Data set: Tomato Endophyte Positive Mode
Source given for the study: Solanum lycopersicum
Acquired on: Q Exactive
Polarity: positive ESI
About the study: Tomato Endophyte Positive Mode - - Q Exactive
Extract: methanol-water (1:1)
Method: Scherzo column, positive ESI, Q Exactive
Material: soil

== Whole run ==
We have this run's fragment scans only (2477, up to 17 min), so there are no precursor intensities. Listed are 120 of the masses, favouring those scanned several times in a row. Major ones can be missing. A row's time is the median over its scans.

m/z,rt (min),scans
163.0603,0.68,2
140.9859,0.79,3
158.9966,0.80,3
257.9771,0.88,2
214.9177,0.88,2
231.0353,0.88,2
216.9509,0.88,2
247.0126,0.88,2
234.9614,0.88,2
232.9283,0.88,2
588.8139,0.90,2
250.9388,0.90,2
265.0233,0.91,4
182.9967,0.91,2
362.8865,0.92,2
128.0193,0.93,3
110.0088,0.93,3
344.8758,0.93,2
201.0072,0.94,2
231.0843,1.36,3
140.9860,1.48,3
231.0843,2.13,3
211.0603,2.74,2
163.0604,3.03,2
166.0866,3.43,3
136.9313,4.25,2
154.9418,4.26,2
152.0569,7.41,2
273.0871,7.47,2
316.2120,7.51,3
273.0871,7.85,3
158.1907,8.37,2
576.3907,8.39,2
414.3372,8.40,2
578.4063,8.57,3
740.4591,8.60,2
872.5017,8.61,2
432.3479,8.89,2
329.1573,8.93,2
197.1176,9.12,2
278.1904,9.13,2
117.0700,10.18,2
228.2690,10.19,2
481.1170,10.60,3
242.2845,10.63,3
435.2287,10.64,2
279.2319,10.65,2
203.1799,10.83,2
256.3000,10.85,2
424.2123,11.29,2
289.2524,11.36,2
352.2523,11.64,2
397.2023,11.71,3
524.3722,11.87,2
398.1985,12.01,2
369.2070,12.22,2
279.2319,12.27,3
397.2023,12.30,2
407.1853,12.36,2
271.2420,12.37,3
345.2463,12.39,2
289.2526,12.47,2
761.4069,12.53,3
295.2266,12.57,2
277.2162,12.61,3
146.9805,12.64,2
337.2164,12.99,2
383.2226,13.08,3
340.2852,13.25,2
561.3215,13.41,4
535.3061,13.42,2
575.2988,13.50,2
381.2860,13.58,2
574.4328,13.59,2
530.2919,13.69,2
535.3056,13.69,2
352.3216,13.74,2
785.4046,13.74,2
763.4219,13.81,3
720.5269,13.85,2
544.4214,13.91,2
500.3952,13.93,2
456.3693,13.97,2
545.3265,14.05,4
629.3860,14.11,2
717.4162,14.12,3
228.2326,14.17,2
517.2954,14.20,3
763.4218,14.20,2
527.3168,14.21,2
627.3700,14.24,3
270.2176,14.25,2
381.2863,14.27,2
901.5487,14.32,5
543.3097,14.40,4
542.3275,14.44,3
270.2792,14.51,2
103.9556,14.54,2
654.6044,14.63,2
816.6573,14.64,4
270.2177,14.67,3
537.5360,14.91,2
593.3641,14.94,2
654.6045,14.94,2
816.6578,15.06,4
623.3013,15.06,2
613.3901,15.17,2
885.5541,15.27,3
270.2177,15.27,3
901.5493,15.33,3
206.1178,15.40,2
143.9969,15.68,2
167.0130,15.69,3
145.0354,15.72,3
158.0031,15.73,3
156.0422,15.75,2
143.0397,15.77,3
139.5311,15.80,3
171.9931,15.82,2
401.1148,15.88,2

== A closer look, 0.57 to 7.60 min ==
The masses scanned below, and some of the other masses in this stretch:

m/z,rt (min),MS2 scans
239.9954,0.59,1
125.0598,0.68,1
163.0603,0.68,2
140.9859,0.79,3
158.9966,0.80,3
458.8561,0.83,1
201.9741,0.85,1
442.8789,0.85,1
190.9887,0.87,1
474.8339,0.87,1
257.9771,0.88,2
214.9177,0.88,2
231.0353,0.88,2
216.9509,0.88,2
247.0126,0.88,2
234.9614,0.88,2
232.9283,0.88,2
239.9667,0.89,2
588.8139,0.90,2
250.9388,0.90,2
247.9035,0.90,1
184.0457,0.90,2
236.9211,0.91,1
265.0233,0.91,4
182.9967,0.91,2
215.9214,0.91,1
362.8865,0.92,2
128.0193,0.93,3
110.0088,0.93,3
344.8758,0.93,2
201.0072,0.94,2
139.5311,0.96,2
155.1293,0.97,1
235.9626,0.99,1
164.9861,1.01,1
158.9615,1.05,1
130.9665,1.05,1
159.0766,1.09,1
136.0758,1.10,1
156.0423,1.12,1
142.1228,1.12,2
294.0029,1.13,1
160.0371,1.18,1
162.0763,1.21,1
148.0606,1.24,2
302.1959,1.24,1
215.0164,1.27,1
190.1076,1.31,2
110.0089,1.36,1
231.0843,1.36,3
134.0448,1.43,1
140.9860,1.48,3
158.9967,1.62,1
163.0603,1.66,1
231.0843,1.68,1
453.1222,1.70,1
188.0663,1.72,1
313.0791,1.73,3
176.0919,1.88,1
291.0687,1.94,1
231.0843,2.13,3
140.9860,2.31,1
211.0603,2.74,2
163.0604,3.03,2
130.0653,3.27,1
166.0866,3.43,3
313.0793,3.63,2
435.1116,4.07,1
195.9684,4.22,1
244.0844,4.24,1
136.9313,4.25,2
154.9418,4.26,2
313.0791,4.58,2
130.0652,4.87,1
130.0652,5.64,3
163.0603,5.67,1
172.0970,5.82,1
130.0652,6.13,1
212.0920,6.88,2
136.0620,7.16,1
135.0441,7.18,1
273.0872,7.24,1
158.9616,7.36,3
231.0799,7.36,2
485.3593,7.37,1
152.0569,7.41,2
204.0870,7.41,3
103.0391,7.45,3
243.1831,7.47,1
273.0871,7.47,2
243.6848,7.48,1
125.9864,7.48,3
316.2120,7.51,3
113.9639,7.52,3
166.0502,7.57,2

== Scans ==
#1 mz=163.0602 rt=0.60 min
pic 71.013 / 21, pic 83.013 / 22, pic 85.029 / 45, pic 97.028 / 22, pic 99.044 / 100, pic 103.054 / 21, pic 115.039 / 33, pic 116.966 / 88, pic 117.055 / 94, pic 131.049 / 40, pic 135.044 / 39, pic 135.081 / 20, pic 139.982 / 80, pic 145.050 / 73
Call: Composition C6H11O5+; not identified further.
Peak formulas, by exact mass: 145.050 C6H9O4+; 117.055 C5H9O3+; 115.039 C5H7O3+; 99.044 C5H7O2+; 97.028 C5H5O2+; 85.029 C4H5O2+; 83.013 C4H3O2+; 71.013 C3H3O2+

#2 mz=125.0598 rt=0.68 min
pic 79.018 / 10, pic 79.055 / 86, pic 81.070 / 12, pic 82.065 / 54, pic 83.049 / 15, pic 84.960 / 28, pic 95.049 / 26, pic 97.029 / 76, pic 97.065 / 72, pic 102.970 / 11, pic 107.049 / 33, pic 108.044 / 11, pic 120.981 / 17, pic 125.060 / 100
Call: Composition C7H9O2+; not identified further.
Peak formulas, by exact mass: 125.060 C7H9O2+ precursor; 107.049 C7H7O+; 97.065 C6H9O+; 97.029 C5H5O2+; 95.049 C6H7O+; 83.049 C5H7O+; 81.070 C6H9+; 79.055 C6H7+; 79.018 C5H3O+

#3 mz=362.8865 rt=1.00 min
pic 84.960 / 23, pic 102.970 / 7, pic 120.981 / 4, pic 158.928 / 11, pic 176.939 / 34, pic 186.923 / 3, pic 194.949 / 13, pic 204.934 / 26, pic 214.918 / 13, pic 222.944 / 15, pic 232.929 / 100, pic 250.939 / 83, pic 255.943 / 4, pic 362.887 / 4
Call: Reads as inorganic or metal-containing ion.

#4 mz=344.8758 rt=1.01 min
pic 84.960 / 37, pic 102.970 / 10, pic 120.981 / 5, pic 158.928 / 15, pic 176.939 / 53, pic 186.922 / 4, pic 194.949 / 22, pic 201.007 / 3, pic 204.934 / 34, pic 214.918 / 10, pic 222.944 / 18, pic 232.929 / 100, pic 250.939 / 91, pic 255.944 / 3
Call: Reads as inorganic or metal-containing ion.

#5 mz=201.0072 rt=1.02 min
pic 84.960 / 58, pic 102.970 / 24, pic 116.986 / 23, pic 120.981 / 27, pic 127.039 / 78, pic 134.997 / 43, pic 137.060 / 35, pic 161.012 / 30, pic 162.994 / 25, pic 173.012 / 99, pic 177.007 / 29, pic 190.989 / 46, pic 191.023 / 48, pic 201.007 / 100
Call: Mass differences fit CO to 173.012. By mass alone: 127.039 C6H7O3+.

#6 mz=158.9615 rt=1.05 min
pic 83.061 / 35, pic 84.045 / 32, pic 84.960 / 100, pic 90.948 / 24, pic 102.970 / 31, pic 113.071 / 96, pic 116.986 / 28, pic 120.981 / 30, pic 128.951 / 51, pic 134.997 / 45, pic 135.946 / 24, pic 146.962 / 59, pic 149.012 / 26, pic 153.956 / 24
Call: Reads as salt cluster ion. A better scan would help confirm this.

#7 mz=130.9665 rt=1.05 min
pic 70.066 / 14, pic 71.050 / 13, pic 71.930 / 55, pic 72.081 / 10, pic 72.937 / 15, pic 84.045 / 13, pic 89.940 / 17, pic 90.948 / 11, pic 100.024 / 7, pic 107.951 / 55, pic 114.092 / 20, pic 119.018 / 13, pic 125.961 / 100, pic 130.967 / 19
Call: Reads as inorganic or metal-containing ion.

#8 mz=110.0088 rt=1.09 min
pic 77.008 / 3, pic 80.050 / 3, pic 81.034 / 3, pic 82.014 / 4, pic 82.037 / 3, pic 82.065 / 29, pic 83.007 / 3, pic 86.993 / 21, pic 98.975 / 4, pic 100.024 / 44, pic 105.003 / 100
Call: Probably not a sample metabolite as such: magnesium adduct ion, MgC3H4NO2+.

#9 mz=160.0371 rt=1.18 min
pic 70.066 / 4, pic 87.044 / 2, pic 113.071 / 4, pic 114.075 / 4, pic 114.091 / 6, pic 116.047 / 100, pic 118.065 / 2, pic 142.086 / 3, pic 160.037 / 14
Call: C7H7NNaO2+; most likely C7H7NO2 as [M+Na]+. No structure assigned.
Peak formulas, by exact mass: 160.037 C7H7NNaO2+ precursor; 116.047 C6H7NNa+
Ranked candidates for C7H7NO2 [M+Na]+: 2-Pyridylacetic acid, O=C(O)Cc1ccccn1 0.12; 6-methylpyridine-2-carboxylic acid, Cc1cccc(C(=O)O)n1 0.06; none of these 0.82

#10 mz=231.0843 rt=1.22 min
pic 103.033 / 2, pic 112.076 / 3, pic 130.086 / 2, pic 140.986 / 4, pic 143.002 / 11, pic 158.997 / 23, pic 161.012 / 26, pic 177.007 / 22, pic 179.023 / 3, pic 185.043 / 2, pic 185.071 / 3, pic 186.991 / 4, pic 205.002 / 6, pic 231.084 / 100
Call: No annotation.

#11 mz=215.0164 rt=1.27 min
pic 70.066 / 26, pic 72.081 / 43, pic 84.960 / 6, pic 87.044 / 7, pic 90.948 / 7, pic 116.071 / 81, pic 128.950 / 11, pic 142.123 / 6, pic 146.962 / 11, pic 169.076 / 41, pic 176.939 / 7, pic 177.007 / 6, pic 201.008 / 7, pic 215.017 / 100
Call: Reads as inorganic or metal-containing ion. A better scan would help confirm this.

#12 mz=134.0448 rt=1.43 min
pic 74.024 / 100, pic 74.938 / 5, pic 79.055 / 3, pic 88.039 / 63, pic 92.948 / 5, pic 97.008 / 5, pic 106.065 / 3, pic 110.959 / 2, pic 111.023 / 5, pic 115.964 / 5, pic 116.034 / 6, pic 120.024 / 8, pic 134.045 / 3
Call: Best structure, with high confidence: Aspartic acid, NC(CC(=O)O)C(=O)O (C4H7NO4, [M+H]+). Class: Carboxylic acids and derivatives.
Peak formulas, by exact mass: 134.045 C4H8NO4+ precursor; 116.034 C4H6NO3+; 88.039 C3H6NO2+; 74.024 C2H4NO2+
Ranked candidates for C4H7NO4 [M+H]+: Aspartic acid, NC(CC(=O)O)C(=O)O 0.95; none of these 0.05

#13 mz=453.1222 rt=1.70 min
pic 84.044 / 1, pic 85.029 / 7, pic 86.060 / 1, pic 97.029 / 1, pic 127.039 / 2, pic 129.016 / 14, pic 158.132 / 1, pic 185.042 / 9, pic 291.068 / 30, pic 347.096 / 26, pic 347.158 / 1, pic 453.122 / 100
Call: C15H26NaO14+; most likely C15H26O14 as [M+Na]+. No structure assigned.
Peak formulas, by exact mass: 453.122 C15H26NaO14+ precursor; 347.096 C12H20NaO10+; 291.068 C9H16NaO9+; 185.042 C6H10NaO5+; 129.016 C3H6NaO4+; 127.039 C6H7O3+; 85.029 C4H5O2+
Ranked candidates for C15H26O14 [M+Na]+: A-Mannopyranosyl-(1->2)-a-glucopyran, O=C(O)C(CO)OC1OC(CO)C(O)C(O)C1OC1OC(CO)C(O)C(O)C1O 0.07; 2-O-[alpha-glucosyl-(1->6)-glucosyl]-glyceric acid, O=C(O)C(CO)OC1OC(COC2OC(CO)C(O)C(O)C2O)C(O)C(O)C1O 0.05; none of these 0.88

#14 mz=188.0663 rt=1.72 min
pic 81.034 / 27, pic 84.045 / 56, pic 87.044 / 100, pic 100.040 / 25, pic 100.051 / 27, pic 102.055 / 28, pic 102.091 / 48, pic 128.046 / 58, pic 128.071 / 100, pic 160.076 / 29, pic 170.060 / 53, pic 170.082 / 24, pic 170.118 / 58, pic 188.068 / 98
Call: Composition C6H10N3O4+; not identified further.

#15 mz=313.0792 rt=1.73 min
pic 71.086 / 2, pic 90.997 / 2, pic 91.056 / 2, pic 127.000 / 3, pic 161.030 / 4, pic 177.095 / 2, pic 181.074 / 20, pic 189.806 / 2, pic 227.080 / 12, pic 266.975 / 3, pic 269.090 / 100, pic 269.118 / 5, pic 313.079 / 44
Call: Likely Malonyltryptophan, O=C(O)CC(=O)NC(Cc1c[nH]c2ccccc12)C(=O)O or a close isomer (C14H14N2O5, [M+Na]+).
Peak formulas, by exact mass: 313.079 C14H14N2NaO5+ precursor; 269.090 C13H14N2NaO3+; 227.080 C11H12N2NaO2+; 181.074 C10H10N2Na+
Ranked candidates for C14H14N2O5 [M+Na]+: Malonyltryptophan, O=C(O)CC(=O)NC(Cc1c[nH]c2ccccc12)C(=O)O 0.31; none of these 0.69

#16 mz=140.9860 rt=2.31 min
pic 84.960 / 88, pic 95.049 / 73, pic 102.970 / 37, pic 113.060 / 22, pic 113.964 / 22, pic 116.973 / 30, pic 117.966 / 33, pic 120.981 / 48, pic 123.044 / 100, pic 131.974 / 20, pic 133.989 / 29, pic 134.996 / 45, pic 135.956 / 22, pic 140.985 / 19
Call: Reads as inorganic or metal-containing ion.

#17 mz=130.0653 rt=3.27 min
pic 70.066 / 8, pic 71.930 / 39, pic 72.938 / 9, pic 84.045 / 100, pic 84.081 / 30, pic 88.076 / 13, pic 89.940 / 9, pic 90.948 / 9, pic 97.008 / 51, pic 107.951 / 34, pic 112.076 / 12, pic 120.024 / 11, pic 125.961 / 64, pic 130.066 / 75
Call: Ion formula probably C9H8N+. This spectrum alone may not be enough to confirm it. Some main peaks are unassigned, so the spectrum may be mixed.

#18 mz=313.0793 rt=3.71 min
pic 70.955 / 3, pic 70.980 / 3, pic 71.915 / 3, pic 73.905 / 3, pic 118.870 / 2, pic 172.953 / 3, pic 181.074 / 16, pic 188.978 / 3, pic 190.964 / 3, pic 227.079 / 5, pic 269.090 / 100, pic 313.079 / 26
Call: Likely Malonyltryptophan, O=C(O)CC(=O)NC(Cc1c[nH]c2ccccc12)C(=O)O or a close isomer (C14H14N2O5, [M+Na]+).
Peak formulas, by exact mass: 313.079 C14H14N2NaO5+ precursor; 269.090 C13H14N2NaO3+; 227.079 C11H12N2NaO2+; 181.074 C10H10N2Na+
Ranked candidates for C14H14N2O5 [M+Na]+: Malonyltryptophan, O=C(O)CC(=O)NC(Cc1c[nH]c2ccccc12)C(=O)O 0.30; none of these 0.70

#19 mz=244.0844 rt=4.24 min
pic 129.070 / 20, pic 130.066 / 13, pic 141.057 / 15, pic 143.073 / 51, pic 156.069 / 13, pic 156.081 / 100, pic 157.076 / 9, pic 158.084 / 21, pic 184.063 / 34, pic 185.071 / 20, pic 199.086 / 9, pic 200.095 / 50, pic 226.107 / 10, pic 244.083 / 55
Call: Mass differences fit CO2 to 200.095, C2H4O2 to 184.063, C3H2O3 to 158.084.

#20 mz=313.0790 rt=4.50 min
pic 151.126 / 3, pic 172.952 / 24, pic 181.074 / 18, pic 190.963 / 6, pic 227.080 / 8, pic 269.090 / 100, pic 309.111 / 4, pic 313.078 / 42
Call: Likely Malonyltryptophan, O=C(O)CC(=O)NC(Cc1c[nH]c2ccccc12)C(=O)O or a close isomer (C14H14N2O5, [M+Na]+).
Peak formulas, by exact mass: 313.078 C14H14N2NaO5+ precursor; 269.090 C13H14N2NaO3+; 227.080 C11H12N2NaO2+; 181.074 C10H10N2Na+
Ranked candidates for C14H14N2O5 [M+Na]+: Malonyltryptophan, O=C(O)CC(=O)NC(Cc1c[nH]c2ccccc12)C(=O)O 0.30; none of these 0.70

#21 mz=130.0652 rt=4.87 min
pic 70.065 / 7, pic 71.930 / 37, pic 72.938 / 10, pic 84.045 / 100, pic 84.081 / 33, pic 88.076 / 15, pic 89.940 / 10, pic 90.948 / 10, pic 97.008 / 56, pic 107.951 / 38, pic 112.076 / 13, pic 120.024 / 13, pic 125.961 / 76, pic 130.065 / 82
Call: Ion formula probably C9H8N+. May be an in-source fragment. Some main peaks are unassigned, so the spectrum may be mixed.

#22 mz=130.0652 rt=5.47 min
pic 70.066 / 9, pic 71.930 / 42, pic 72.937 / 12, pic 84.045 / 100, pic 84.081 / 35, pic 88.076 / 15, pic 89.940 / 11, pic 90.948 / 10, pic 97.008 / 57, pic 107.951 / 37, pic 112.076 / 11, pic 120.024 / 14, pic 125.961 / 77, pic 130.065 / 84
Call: Ion formula probably C9H8N+. May be an in-source fragment. Some main peaks are unassigned, so the spectrum may be mixed.

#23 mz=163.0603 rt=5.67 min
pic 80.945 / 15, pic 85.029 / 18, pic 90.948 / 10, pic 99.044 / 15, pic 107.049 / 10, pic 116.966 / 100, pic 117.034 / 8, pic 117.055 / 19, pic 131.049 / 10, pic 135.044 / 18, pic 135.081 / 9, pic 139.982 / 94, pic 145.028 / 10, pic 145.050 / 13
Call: Ion formula probably C6H11O5+. Some main peaks are unassigned, so the spectrum may be mixed.

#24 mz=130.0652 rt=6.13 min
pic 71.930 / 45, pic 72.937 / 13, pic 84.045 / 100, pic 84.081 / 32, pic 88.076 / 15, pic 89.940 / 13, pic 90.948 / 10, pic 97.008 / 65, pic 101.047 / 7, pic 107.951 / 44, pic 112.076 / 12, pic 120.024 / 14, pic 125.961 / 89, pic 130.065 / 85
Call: Ion formula probably C9H8N+. May be an in-source fragment. Some main peaks are unassigned, so the spectrum may be mixed.

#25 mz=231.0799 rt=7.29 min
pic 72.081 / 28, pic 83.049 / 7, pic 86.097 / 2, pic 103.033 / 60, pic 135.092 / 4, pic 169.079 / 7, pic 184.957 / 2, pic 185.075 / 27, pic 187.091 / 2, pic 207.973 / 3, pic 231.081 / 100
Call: Composition C9H15N2O3S+; not identified further.
Peak formulas, by exact mass: 231.081 C9H15N2O3S+ precursor; 185.075 C8H13N2OS+; 169.079 C8H13N2S+; 135.092 C8H11N2+; 103.033 C3H7N2S+; 83.049 C5H7O+; 72.081 C4H10N+

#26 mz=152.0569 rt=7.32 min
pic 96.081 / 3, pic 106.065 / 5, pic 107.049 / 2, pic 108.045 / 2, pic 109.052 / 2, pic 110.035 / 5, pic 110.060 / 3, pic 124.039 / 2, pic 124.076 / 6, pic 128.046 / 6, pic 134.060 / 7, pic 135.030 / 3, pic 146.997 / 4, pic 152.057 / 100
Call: Composition C5H6N5O+; not identified further.

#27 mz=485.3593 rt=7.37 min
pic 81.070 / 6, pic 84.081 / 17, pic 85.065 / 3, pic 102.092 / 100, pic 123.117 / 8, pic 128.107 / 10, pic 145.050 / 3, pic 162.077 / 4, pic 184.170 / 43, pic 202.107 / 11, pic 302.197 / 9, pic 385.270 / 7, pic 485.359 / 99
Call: Tentatively CC1(C)CC(OC(=O)CCC(=O)OC2CC(C)(C)N(CCO)C(C)(C)C2)CC(C)(C)N1CCO or a related isomer (C26H48N2O6, [M+H]+). Class: Piperidines.
Peak formulas, by exact mass: 485.359 C26H49N2O6+ precursor; 385.270 C20H37N2O5+; 302.197 C15H28NO5+; 202.107 C9H16NO4+; 184.170 C11H22NO+; 128.107 C7H14NO+; 123.117 C9H15+; 102.092 C5H12NO+; 84.081 C5H10N+; 81.070 C6H9+
Ranked candidates for C26H48N2O6 [M+H]+: CC1(C)CC(OC(=O)CCC(=O)OC2CC(C)(C)N(CCO)C(C)(C)C2)CC(C)(C)N1CCO 0.40; CCON1C(C)(C)CC(OC(=O)CCC(=O)OC2CC(C)(C)N(OCC)C(C)(C)C2)CC1(C)C 0.03; CC1(C)CC(O)CC(C)(C)N1CCOC(=O)CCC(=O)OC1CC(C)(C)N(CCO)C(C)(C)C1 (in silico) 0.03; CC(O)N1C(C)(C)CC(OC(=O)CCC(=O)OC2CC(C)(C)N(C(C)O)C(C)(C)C2)CC1(C)C 0.03; none of these 0.51

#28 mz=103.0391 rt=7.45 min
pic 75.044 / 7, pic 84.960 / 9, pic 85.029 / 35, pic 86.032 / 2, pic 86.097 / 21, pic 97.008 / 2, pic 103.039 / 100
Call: Mass differences fit H2O to 85.029, CO to 75.044. By mass alone: 85.029 C4H5O2+, 75.044 C3H7O2+.

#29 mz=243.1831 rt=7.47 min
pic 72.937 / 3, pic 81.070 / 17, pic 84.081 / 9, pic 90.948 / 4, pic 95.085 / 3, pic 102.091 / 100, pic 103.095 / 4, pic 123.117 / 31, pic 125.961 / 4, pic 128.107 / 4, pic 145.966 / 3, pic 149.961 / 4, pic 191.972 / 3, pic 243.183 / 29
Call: By mass alone: 123.117 C9H15+, 102.091 C5H12NO+, 84.081 C5H10N+, 81.070 C6H9+.

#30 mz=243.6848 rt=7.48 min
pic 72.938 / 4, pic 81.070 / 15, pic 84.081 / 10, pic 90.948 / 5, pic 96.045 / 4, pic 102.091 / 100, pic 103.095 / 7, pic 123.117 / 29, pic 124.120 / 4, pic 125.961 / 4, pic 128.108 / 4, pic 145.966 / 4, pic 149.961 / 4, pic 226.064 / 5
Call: Unassigned.

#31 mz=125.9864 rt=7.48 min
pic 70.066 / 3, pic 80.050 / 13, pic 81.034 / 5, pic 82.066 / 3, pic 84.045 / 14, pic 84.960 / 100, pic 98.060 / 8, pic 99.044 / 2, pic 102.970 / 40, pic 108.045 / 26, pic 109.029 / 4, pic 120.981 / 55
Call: Probably not a sample metabolite as such: calcium adduct ion, CaC3H4NO2+.

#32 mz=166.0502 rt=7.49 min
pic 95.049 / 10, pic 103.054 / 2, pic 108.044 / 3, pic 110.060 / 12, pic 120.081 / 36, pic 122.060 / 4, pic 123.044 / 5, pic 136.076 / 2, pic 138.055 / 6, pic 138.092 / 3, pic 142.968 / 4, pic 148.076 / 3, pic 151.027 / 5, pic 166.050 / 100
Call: C8H8NO3+; most likely C8H7NO3 as [M+H]+. No structure assigned.
Peak formulas, by exact mass: 166.050 C8H8NO3+ precursor; 151.027 C7H5NO3+•; 138.055 C7H8NO2+; 123.044 C7H7O2+; 122.060 C7H8NO+; 110.060 C6H8NO+; 108.044 C6H6NO+; 95.049 C6H7O+
Ranked candidates for C8H7NO3 [M+H]+: Coixol, COc1ccc2nc(O)oc2c1 0.45; 5-methoxy-3H-1,3-benzoxazol-2-one, COc1ccc2oc(=O)[nH]c2c1 0.11; none of these 0.44

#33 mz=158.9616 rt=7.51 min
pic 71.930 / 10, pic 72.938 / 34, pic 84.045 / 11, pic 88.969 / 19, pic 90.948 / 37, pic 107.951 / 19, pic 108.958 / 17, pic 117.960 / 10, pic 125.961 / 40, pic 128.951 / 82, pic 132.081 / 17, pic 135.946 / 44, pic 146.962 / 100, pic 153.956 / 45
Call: Reads as salt cluster ion.

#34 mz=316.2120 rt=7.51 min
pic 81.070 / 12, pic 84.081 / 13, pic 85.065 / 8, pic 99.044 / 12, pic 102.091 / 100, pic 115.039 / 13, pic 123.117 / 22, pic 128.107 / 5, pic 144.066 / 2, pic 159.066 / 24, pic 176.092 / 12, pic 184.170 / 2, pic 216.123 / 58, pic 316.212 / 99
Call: [M+H]+ of C16H29NO5; best candidate, uncertain: COC(=O)CCC(=O)OCCN1C(C)(C)CC(O)CC1(C)C. Class: Fatty Acyls.
Peak formulas, by exact mass: 316.212 C16H30NO5+ precursor; 216.123 C10H18NO4+; 176.092 C7H14NO4+; 159.066 C7H11O4+; 128.107 C7H14NO+; 123.117 C9H15+; 115.039 C5H7O3+; 102.091 C5H12NO+; 99.044 C5H7O2+; 85.065 C5H9O+; 84.081 C5H10N+; 81.070 C6H9+
Ranked candidates for C16H29NO5 [M+H]+: COC(=O)CCC(=O)OCCN1C(C)(C)CC(O)CC1(C)C 0.61; C=C(CC(=O)OC)OOCCN1C(C)(C)CC(O)CC1(C)C 0.07; COC(=O)CCC(=O)OCCN1C(C)(C)CCC(O)C1(C)C 0.05; none of these 0.27

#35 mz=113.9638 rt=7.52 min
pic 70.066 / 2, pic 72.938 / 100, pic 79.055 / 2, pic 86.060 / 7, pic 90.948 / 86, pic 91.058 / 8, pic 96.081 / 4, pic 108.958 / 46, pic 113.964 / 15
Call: Probably not a sample metabolite as such: iron adduct ion, FeC2H4NO+.

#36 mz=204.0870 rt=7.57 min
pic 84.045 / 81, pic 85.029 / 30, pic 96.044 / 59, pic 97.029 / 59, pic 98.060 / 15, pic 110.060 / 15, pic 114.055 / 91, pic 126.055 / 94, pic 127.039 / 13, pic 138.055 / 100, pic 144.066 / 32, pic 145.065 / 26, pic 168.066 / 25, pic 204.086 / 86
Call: Likely N-acetylglucosamine, CC(=O)NC1C(O)OC(CO)C(O)C1O or a close isomer (C8H15NO6, [M+H-H2O]+).
Peak formulas, by exact mass: 204.086 C8H14NO5+ precursor; 168.066 C8H10NO3+; 144.066 C6H10NO3+; 138.055 C7H8NO2+; 127.039 C6H7O3+; 126.055 C6H8NO2+; 114.055 C5H8NO2+; 110.060 C6H8NO+; 98.060 C5H8NO+; 97.029 C5H5O2+; 96.044 C5H6NO+; 85.029 C4H5O2+; 84.045 C4H6NO+
Ranked candidates: N-acetylglucosamine, CC(=O)NC1C(O)OC(CO)C(O)C1O as [M+H-H2O]+ 0.37; N-Acetyl-D-Mannosamine, CC(=O)NC(C=O)C(O)C(O)C(O)CO as [M+H-H2O]+ 0.08; CC1=NC2C(O1)OC(CO)C(O)C2O as [M+H]+ 0.05; CC(=O)NC1C(O)C(O)OC(CO)C1O as [M+H-H2O]+ 0.03; none of these 0.47

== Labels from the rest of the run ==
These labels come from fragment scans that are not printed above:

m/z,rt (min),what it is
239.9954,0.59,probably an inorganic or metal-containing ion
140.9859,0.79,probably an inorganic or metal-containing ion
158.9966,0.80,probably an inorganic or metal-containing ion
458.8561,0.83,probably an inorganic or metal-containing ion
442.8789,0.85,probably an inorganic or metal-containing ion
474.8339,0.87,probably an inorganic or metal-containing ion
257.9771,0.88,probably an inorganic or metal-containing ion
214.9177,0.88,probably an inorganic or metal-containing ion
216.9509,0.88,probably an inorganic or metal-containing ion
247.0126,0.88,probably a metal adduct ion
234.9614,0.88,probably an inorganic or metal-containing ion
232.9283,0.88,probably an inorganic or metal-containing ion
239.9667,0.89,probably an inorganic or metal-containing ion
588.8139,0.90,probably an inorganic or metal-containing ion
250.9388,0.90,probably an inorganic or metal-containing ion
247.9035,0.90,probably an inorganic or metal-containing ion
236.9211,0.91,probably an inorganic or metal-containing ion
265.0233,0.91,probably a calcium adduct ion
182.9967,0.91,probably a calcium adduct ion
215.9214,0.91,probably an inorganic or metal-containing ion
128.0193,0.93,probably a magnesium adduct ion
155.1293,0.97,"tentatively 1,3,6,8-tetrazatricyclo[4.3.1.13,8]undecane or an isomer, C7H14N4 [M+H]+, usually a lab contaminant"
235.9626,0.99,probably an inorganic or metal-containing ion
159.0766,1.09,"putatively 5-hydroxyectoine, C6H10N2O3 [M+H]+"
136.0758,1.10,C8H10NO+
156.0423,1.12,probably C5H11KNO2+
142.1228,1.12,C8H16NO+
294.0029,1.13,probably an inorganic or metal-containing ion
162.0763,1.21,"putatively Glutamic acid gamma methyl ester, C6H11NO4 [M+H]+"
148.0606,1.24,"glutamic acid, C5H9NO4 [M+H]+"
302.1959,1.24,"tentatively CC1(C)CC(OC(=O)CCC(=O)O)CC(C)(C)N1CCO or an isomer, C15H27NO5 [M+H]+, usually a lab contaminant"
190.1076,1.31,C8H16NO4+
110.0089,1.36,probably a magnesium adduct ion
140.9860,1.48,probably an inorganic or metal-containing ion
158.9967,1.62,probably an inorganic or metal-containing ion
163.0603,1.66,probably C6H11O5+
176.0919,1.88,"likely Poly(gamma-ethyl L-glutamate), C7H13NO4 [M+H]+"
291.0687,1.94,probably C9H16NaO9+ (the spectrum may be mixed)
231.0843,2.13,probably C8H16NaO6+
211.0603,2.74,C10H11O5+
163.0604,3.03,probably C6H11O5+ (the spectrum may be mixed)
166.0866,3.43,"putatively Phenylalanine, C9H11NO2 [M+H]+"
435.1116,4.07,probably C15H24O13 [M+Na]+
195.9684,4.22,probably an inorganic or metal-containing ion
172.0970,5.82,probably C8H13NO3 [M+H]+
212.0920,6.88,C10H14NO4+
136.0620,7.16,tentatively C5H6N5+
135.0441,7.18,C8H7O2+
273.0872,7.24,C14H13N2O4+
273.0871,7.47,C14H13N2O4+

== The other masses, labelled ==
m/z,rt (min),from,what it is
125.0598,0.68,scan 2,C7H9O2+
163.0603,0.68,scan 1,C6H11O5+
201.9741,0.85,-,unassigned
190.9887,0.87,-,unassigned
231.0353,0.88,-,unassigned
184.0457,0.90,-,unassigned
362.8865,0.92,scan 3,probably an inorganic or metal-containing ion
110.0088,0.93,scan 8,probably a magnesium adduct ion
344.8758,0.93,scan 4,probably an inorganic or metal-containing ion
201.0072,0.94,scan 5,unassigned
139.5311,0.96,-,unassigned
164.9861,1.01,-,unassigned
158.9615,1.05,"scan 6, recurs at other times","probably a salt cluster ion (perhaps background, or a peak's tail)"
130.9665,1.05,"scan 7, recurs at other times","probably an inorganic or metal-containing ion (perhaps background, or a peak's tail)"
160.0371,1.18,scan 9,probably C7H7NO2 [M+Na]+
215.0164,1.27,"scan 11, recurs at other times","probably an inorganic or metal-containing ion (perhaps background, or a peak's tail)"
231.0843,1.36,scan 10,unassigned
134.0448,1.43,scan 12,"Aspartic acid, C4H7NO4 [M+H]+"
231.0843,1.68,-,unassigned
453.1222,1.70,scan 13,probably C15H26O14 [M+Na]+
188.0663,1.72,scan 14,probably C6H10N3O4+
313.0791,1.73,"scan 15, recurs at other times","likely Malonyltryptophan or an isomer, C14H14N2O5 [M+Na]+ (perhaps background, or a peak's tail)"
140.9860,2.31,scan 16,probably an inorganic or metal-containing ion
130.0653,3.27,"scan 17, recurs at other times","tentatively C9H8N+ (the spectrum may be mixed) (perhaps background, or a peak's tail)"
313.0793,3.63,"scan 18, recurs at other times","likely Malonyltryptophan or an isomer, C14H14N2O5 [M+Na]+ (perhaps background, or a peak's tail)"
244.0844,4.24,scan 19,unassigned
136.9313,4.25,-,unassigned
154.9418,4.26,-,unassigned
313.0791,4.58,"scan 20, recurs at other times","likely Malonyltryptophan or an isomer, C14H14N2O5 [M+Na]+ (perhaps background, or a peak's tail)"
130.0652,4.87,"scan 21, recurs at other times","tentatively C9H8N+ (the spectrum may be mixed) (perhaps background, or a peak's tail)"
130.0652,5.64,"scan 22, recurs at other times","tentatively C9H8N+ (the spectrum may be mixed) (perhaps background, or a peak's tail)"
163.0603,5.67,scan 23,tentatively C6H11O5+ (the spectrum may be mixed)
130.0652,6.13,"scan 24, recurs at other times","tentatively C9H8N+ (the spectrum may be mixed) (perhaps background, or a peak's tail)"
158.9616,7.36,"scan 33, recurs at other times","probably a salt cluster ion (perhaps background, or a peak's tail)"
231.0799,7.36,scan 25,C9H15N2O3S+
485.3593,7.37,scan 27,"tentatively CC1(C)CC(OC(=O)CCC(=O)OC2CC(C)(C)N(CCO)C(C)(C)C2)CC(C)(C)N1CCO or an isomer, C26H48N2O6 [M+H]+, usually a lab contaminant"
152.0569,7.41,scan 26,probably C5H6N5O+
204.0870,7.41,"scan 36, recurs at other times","likely N-acetylglucosamine or an isomer, C8H15NO6 [M+H-H2O]+ (perhaps background, or a peak's tail)"
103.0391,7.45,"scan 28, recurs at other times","unassigned (perhaps background, or a peak's tail)"
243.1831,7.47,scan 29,unassigned
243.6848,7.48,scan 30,unassigned
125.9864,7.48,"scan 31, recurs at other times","probably a calcium adduct ion (perhaps background, or a peak's tail)"
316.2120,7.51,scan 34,"tentatively COC(=O)CCC(=O)OCCN1C(C)(C)CC(O)CC1(C)C, C16H29NO5 [M+H]+, usually a lab contaminant"
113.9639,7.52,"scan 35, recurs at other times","probably an iron adduct ion (perhaps background, or a peak's tail)"
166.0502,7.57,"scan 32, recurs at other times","probably C8H7NO3 [M+H]+ (perhaps background, or a peak's tail)"